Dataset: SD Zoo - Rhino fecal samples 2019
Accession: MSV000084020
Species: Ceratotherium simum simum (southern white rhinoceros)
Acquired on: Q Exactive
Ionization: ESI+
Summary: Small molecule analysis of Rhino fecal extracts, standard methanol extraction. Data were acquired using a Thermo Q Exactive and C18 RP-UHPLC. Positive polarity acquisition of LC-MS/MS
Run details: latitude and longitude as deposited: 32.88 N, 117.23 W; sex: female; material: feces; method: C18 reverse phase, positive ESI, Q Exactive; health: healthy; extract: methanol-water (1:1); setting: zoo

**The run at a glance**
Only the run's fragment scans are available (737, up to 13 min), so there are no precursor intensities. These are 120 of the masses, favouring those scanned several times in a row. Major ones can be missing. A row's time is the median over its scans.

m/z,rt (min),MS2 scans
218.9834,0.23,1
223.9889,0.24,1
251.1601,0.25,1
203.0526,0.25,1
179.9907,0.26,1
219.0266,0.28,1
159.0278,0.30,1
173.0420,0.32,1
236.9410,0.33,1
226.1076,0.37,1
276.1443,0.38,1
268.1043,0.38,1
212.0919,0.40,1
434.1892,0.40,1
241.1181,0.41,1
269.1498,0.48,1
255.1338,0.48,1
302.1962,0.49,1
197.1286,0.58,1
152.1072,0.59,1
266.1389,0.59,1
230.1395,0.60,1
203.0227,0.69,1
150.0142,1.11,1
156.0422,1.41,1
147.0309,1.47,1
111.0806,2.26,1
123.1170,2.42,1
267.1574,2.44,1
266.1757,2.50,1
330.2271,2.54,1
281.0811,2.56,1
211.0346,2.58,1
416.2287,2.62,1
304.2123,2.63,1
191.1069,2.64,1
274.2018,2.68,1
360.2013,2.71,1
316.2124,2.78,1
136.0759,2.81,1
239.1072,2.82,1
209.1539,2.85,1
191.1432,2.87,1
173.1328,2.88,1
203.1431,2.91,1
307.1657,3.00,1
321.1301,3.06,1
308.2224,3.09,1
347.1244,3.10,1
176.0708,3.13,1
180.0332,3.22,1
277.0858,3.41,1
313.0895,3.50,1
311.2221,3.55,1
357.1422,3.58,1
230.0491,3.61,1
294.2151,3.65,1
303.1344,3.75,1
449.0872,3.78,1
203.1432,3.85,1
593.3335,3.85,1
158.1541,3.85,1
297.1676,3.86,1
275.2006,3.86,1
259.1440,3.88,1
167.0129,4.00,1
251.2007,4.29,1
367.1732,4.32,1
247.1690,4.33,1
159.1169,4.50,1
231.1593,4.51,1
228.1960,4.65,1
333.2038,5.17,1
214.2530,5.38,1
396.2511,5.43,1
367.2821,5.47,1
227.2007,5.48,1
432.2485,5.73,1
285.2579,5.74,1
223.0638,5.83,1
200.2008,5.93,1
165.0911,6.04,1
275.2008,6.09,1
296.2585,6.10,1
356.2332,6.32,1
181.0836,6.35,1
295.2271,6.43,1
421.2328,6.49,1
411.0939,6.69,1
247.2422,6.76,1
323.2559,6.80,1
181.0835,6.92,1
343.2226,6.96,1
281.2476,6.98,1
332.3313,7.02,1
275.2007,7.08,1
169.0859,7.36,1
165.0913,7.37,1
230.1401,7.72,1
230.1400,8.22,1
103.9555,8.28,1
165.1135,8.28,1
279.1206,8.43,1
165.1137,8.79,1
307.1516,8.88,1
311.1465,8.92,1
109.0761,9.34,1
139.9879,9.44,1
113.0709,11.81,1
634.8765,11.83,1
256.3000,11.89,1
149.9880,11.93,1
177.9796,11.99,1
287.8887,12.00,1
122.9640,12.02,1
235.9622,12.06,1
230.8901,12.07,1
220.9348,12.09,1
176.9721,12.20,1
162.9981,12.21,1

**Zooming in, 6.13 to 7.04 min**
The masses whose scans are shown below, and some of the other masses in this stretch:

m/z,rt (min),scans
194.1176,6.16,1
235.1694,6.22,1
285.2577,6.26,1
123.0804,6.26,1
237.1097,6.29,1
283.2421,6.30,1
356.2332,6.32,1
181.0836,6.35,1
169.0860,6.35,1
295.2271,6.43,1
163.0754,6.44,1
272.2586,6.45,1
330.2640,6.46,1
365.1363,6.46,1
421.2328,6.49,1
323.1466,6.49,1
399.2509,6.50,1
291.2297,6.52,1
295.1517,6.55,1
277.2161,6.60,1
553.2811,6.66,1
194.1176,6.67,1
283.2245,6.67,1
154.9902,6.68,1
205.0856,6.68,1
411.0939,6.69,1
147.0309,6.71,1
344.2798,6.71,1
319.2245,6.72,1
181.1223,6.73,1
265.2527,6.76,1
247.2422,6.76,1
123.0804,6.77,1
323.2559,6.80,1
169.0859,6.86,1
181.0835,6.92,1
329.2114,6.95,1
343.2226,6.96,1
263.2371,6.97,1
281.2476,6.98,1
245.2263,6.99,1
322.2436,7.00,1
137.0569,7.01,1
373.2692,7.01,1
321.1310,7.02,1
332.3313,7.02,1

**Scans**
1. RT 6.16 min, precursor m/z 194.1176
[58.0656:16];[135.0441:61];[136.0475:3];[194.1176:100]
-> Tentatively (4-carboxyphenyl)methyl-trimethylazanium, C[N+](C)(C)Cc1ccc(C(=O)O)cc1 (C11H16NO2, [M]+). Confidence 0.56.
Candidates for C11H16NO2 [M]+, with the chance of each:
  0.56 (4-carboxyphenyl)methyl-trimethylazanium, C[N+](C)(C)Cc1ccc(C(=O)O)cc1
  0.06 (3-carboxyphenyl)methyl-trimethylazanium, C[N+](C)(C)Cc1cccc(C(=O)O)c1
  0.38 not listed
Fragment ions:
  58.0656 C3H8N+
  135.0441 C8H7O2+ loss of C3H9N
  194.1176 precursor

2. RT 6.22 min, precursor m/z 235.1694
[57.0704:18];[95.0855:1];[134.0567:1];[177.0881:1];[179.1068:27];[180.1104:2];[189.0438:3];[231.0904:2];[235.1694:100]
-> [M+H]+ of C15H22O2, probably 3,5-Ditert-butyl-4-hydroxybenzaldehyde, CC(C)(C)c1cc(C=O)cc(C(C)(C)C)c1O. Confidence 0.86.
Candidates for C15H22O2 [M+H]+, with the chance of each:
  0.86 3,5-Ditert-butyl-4-hydroxybenzaldehyde, CC(C)(C)c1cc(C=O)cc(C(C)(C)C)c1O
  0.06 3,5-Di-tert-butylsalicylaldehyde, CC(C)(C)c1cc(C=O)c(O)c(C(C)(C)C)c1
  0.08 not listed
Fragment ions:
  57.0704 C4H9+
  95.0855 C7H11+
  179.1068 C11H15O2+ loss of C4H8
  235.1694 precursor

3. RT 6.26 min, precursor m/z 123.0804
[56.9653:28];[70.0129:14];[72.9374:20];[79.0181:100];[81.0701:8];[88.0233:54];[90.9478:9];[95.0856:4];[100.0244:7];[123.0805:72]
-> C8H11O+; most likely C8H10O as [M+H]+. No structure assigned.

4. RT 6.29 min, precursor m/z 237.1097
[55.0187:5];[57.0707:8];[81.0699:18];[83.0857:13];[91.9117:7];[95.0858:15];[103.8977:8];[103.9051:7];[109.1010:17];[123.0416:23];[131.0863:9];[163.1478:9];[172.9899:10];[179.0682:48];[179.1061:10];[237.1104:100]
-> Tentative composition C11H18NaO4+. Confidence 0.68.
Candidates for C11H18O4 [M+Na]+, with the chance of each:
  0.08 diethyl 2-[(E)-but-2-en-2-yl]propanedioate, CC=C(C)C(C(=O)OCC)C(=O)OCC
  0.07 dimethyl 2-hexylidenepropanedioate, CCCCCC=C(C(=O)OC)C(=O)OC
  0.85 not listed
Fragment ions:
  55.0187 C3H3O+
  57.0707 C4H9+
  81.0699 C6H9+
  83.0857 C6H11+
  95.0858 C7H11+
  109.1010 C8H13+
  123.0416 C5H8NaO2+
  131.0863 C10H11+
  179.0682 C8H12NaO3+ loss of C3H6O
  179.1061 C11H15O2+
  237.1104 precursor

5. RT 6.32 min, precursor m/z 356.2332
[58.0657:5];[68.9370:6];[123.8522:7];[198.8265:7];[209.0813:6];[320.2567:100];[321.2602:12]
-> Losses from the precursor: HCl to 320.2567. Fragments with one fitting formula: 58.0657 C3H8N+.

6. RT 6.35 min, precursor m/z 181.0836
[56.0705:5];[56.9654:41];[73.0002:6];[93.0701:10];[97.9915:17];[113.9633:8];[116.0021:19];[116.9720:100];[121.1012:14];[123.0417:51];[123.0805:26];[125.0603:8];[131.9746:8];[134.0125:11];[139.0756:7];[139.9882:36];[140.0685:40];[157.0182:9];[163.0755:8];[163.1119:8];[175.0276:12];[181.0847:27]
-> Tentative composition C8H14NaO3+. This spectrum alone may not be enough to confirm it. Much of the strong signal is not assigned to this ion.

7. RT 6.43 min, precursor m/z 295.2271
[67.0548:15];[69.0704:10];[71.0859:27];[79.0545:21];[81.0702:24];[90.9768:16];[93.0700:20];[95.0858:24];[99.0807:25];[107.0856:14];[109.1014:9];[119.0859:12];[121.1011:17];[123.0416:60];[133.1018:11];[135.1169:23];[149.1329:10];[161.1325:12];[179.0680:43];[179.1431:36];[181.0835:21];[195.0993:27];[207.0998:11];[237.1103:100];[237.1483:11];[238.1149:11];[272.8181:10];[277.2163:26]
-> The ion is C18H31O3+. Confidence 1.00.
Fragment ions:
  67.0548 C5H7+
  69.0704 C5H9+
  71.0859 C5H11+
  79.0545 C6H7+
  81.0702 C6H9+
  93.0700 C7H9+
  95.0858 C7H11+
  99.0807 C6H11O+
  107.0856 C8H11+
  109.1014 C8H13+
  119.0859 C9H11+
  121.1011 C9H13+
  133.1018 C10H13+
  135.1169 C10H15+
  149.1329 C11H17+
  161.1325 C12H17+
  179.1431 C12H19O+
  237.1483 C14H21O3+ loss of C4H10
  277.2163 C18H29O2+ loss of H2O

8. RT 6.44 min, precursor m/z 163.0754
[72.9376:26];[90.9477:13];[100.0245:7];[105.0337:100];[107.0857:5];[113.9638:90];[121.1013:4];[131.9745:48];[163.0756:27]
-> The ion is C10H11O2+. Much of the strong signal is not assigned to this ion.

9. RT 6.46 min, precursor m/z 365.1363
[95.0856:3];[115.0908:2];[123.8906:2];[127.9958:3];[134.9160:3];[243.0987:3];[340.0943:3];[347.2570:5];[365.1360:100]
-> Tentative composition C20H22NaO5+. This scan alone may not settle the call.

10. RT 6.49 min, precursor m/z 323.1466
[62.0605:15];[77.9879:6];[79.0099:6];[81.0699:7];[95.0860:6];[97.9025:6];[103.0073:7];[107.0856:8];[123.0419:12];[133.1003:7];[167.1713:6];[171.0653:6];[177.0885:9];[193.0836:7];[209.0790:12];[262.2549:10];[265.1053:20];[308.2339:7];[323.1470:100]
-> Tentative composition C15H24NaO6+. Confidence 0.74.
Fragment ions:
  81.0699 C6H9+
  95.0860 C7H11+
  107.0856 C8H11+
  123.0419 C5H8NaO2+
  171.0653 C8H11O4+
  177.0885 C9H14NaO2+
  193.0836 C9H14NaO3+
  209.0790 C9H14NaO4+
  265.1053 C12H18NaO5+ loss of C3H6O
  323.1470 precursor

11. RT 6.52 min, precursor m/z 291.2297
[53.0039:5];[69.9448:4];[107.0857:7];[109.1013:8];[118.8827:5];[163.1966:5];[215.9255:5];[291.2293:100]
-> The ion is C17H32NaO2+. Another ion of the same compound would help confirm this.

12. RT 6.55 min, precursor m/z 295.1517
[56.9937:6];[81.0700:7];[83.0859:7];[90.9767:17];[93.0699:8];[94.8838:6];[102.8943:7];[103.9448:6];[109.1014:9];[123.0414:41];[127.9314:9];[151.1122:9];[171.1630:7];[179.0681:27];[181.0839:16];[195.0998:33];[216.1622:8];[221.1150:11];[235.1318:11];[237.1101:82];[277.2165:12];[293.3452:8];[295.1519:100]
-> C14H24NaO5+; most likely C14H24O5 as [M+Na]+. No structure assigned. Confidence 0.77.
Candidates for C14H24O5 [M+Na]+, with the chance of each:
  0.10 CC(CC1COC(C)(C)O1)C1OC(C)(C)OC1C=O
  0.05 CC=CC1OC(C)(C)OC1C(O)C1COC(C)(C)O1
  0.85 not listed
Fragment ions:
  81.0700 C6H9+
  83.0859 C6H11+
  93.0699 C7H9+
  109.1014 C8H13+
  123.0414 C5H8NaO2+
  151.1122 C10H15O+
  179.0681 C8H12NaO3+
  181.0839 C8H14NaO3+
  195.0998 C9H16NaO3+
  221.1150 C11H18NaO3+ loss of C3H6O2
  237.1101 C11H18NaO4+ loss of C3H6O
  295.1519 precursor

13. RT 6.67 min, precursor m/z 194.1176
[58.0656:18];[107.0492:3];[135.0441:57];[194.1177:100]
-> Tentatively (4-carboxyphenyl)methyl-trimethylazanium, C[N+](C)(C)Cc1ccc(C(=O)O)cc1 (C11H16NO2, [M]+). Confidence 0.58.
Candidates for C11H16NO2 [M]+, with the chance of each:
  0.58 (4-carboxyphenyl)methyl-trimethylazanium, C[N+](C)(C)Cc1ccc(C(=O)O)cc1
  0.06 (3-carboxyphenyl)methyl-trimethylazanium, C[N+](C)(C)Cc1cccc(C(=O)O)c1
  0.36 not listed
Fragment ions:
  58.0656 C3H8N+
  107.0492 C7H7O+ loss of C4H9NO
  135.0441 C8H7O2+ loss of C3H9N
  194.1177 precursor

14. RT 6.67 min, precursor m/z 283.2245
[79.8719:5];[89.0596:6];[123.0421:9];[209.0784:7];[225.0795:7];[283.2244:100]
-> A weak lead: MG O-12:0, C15H32O3, [M+Na]+.

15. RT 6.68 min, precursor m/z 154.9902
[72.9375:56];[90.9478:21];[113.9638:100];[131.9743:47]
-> Likely inorganic or metal-containing ion. Confidence 0.80.

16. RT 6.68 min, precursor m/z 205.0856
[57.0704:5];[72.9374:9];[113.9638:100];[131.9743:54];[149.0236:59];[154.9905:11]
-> The ion is C12H13O3+. This scan alone may not settle the call. Much of the strong signal is not assigned to this ion.

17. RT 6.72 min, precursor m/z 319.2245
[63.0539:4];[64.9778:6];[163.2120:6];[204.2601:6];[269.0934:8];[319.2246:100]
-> The ion is C18H32NaO3+. Another ion of the same compound would help confirm this.

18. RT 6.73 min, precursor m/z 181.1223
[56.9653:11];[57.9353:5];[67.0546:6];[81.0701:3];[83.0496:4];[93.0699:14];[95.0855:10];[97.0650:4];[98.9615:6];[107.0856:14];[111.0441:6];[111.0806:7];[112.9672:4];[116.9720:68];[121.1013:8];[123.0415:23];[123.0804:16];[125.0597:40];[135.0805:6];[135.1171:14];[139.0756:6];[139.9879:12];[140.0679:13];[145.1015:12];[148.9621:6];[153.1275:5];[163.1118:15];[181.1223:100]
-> C11H17O2+; most likely C11H16O2 as [M+H]+. No structure assigned. Confidence 0.91.
Fragment ions:
  67.0546 C5H7+
  81.0701 C6H9+
  83.0496 C5H7O+ loss of C6H10O
  93.0699 C7H9+ loss of C4H8O2
  95.0855 C7H11+ loss of C4H6O2
  97.0650 C6H9O+ loss of C5H8O
  107.0856 C8H11+ loss of C3H6O2
  111.0441 C6H7O2+ loss of C5H10
  111.0806 C7H11O+ loss of C4H6O
  121.1013 C9H13+ loss of C2H4O2
  123.0804 C8H11O+ loss of C3H6O
  125.0597 C7H9O2+ loss of C4H8
  135.0805 C9H11O+ loss of C2H6O
  135.1171 C10H15+ loss of CH2O2
  139.0756 C8H11O2+ loss of C3H6
  145.1015 C11H13+ loss of 2 H2O
  153.1275 C10H17O+ loss of CO
  163.1118 C11H15O+ loss of H2O
  181.1223 precursor

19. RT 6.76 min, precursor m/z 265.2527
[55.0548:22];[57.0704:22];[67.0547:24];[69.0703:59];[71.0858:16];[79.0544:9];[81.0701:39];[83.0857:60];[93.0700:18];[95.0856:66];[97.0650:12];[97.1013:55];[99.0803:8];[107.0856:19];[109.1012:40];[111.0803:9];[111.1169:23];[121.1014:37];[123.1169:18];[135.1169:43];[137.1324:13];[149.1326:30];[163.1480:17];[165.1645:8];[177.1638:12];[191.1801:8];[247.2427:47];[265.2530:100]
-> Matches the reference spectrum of FA 18:1: C18H34O2, ion [M+H-H2O]+. Double-bond position and branching are not determined. (fatty acid).
Fragment ions:
  55.0548 C4H7+
  57.0704 C4H9+
  67.0547 C5H7+
  69.0703 C5H9+
  71.0858 C5H11+
  79.0544 C6H7+
  81.0701 C6H9+
  83.0857 C6H11+
  93.0700 C7H9+
  95.0856 C7H11+
  97.0650 C6H9O+
  97.1013 C7H13+
  99.0803 C6H11O+
  107.0856 C8H11+
  109.1012 C8H13+
  111.0803 C7H11O+
  111.1169 C8H15+
  121.1014 C9H13+
  123.1169 C9H15+
  135.1169 C10H15+
  137.1324 C10H17+
  149.1326 C11H17+
  163.1480 C12H19+
  165.1645 C12H21+
  177.1638 C13H21+ loss of C5H12O
  191.1801 C14H23+ loss of C4H10O
  247.2427 C18H31+ loss of H2O
  265.2530 precursor

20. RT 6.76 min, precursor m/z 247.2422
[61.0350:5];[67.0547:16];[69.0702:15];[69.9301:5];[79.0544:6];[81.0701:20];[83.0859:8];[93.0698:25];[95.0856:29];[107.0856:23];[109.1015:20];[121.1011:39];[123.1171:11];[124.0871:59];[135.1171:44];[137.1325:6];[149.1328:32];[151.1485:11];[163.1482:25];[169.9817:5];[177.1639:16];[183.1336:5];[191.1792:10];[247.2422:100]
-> Appears at about the same time as scan 19, and together they fit one molecule, C18H34O2, as [M+H-H2O]+ there and [M+H-2H2O]+ here. The ion is then C18H31+.
Fragment ions:
  67.0547 C5H7+
  69.0702 C5H9+
  79.0544 C6H7+
  81.0701 C6H9+
  83.0859 C6H11+
  93.0698 C7H9+
  95.0856 C7H11+
  107.0856 C8H11+
  109.1015 C8H13+
  121.1011 C9H13+
  123.1171 C9H15+
  135.1171 C10H15+
  137.1325 C10H17+
  149.1328 C11H17+ loss of C7H14
  151.1485 C11H19+ loss of C7H12
  163.1482 C12H19+ loss of C6H12
  177.1639 C13H21+ loss of C5H10
  191.1792 C14H23+ loss of C4H8
  247.2422 precursor

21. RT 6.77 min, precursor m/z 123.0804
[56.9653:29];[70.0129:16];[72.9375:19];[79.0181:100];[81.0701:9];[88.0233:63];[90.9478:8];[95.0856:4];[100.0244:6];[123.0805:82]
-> C8H11O+; most likely C8H10O as [M+H]+. No structure assigned.

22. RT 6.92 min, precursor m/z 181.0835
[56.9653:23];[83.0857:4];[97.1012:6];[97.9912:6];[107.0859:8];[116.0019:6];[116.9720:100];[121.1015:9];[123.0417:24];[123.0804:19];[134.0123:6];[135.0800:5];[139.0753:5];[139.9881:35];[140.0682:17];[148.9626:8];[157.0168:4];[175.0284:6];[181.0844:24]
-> Tentative composition C8H14NaO3+. May be an in-source fragment. Much of the strong signal is not assigned to this ion.

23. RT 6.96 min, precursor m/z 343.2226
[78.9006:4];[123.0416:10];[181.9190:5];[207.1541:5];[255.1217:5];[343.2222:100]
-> Tentative composition C17H31N2O5+.

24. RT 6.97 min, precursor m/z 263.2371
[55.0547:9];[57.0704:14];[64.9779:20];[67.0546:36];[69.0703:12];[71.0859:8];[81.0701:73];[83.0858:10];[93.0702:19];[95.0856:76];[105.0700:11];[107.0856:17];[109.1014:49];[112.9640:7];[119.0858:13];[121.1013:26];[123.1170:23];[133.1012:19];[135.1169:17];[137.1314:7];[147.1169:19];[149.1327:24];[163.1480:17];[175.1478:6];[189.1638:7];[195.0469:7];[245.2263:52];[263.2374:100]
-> The ion is C18H31O+. Confidence 1.00. Class: Fatty Acyls.
Fragment ions:
  55.0547 C4H7+
  57.0704 C4H9+
  67.0546 C5H7+
  69.0703 C5H9+
  71.0859 C5H11+
  81.0701 C6H9+
  83.0858 C6H11+
  93.0702 C7H9+
  95.0856 C7H11+
  105.0700 C8H9+
  107.0856 C8H11+
  109.1014 C8H13+
  119.0858 C9H11+
  121.1013 C9H13+
  123.1170 C9H15+
  133.1012 C10H13+
  135.1169 C10H15+
  147.1169 C11H15+
  149.1327 C11H17+
  163.1480 C12H19+
  175.1478 C13H19+ loss of C5H12O
  189.1638 C14H21+ loss of C4H10O
  245.2263 C18H29+ loss of H2O
  263.2374 precursor

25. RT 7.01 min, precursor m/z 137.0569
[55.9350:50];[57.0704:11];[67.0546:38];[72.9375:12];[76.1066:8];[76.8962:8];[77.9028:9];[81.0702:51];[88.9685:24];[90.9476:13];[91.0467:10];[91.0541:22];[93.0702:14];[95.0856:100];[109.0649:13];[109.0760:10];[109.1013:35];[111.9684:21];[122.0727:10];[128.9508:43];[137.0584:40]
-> Tentative composition C6H10NaO2+. May be an in-source fragment.

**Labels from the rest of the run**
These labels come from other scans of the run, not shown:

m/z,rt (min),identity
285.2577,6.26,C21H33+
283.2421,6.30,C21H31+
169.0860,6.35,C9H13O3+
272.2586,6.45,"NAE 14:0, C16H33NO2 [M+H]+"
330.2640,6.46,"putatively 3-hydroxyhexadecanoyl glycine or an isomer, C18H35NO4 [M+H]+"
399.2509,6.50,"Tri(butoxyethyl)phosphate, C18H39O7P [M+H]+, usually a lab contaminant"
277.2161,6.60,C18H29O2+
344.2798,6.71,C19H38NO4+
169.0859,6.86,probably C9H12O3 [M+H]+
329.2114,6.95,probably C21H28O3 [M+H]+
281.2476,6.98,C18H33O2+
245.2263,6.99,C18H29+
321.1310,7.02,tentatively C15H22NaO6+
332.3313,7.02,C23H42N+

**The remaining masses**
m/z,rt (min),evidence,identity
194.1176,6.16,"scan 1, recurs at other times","tentatively (4-carboxyphenyl)methyl-trimethylazanium, C11H16NO2 [M]+, usually a lab contaminant (perhaps background, or a peak's tail)"
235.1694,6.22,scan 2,"likely 3,5-Ditert-butyl-4-hydroxybenzaldehyde, C15H22O2 [M+H]+, usually a lab contaminant"
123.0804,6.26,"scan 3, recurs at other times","probably C8H10O [M+H]+ (perhaps background, or a peak's tail)"
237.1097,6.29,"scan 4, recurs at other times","tentatively C11H18NaO4+ (perhaps background, or a peak's tail)"
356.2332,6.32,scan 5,unlabelled
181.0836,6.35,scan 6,tentatively C8H14NaO3+ (the spectrum may be mixed)
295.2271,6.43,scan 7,C18H31O3+
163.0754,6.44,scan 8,probably C10H11O2+ (the spectrum may be mixed)
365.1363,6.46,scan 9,tentatively C20H22NaO5+
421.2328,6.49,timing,"probably [M+Na]+ of the molecule that gives 399.2509 (Tri(butoxyethyl)phosphate), usually a lab contaminant"
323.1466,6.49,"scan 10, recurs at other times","tentatively C15H24NaO6+ (perhaps background, or a peak's tail)"
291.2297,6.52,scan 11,probably C17H32NaO2+
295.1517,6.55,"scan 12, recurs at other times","probably C14H24O5 [M+Na]+ (perhaps background, or a peak's tail)"
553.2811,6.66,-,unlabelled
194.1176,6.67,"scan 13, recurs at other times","tentatively (4-carboxyphenyl)methyl-trimethylazanium, C11H16NO2 [M]+, usually a lab contaminant (perhaps background, or a peak's tail)"
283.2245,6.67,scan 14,"tentatively MG O-12:0, C15H32O3 [M+Na]+, usually a lab contaminant"
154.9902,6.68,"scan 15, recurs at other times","probably an inorganic or metal-containing ion (perhaps background, or a peak's tail)"
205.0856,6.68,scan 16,probably C12H13O3+ (the spectrum may be mixed)
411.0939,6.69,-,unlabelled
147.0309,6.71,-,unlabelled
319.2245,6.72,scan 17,probably C18H32NaO3+
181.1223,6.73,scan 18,probably C11H16O2 [M+H]+
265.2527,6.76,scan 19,"putatively FA 18:1, C18H34O2 [M+H-H2O]+"
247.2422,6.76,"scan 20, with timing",probably [M+H-2H2O]+ of the molecule that gives 265.2527 (putatively FA 18:1)
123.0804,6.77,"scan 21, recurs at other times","probably C8H10O [M+H]+ (perhaps background, or a peak's tail)"
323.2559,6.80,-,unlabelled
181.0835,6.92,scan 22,tentatively C8H14NaO3+ (the spectrum may be mixed)
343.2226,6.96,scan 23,tentatively C17H31N2O5+
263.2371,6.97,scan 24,C18H31O+
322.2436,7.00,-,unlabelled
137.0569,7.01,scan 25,tentatively C6H10NaO2+
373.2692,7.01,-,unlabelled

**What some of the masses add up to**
- At 6.50 min, 2 masses probably come from one molecule, Tri(butoxyethyl)phosphate (C18H39O7P), usually a lab contaminant: 399.2509 [M+H]+ and 421.2328 [M+Na]+.
- At 6.76 min, 2 masses probably come from one molecule, putatively FA 18:1 (C18H34O2): 265.2527 [M+H-H2O]+ and 247.2422 [M+H-2H2O]+.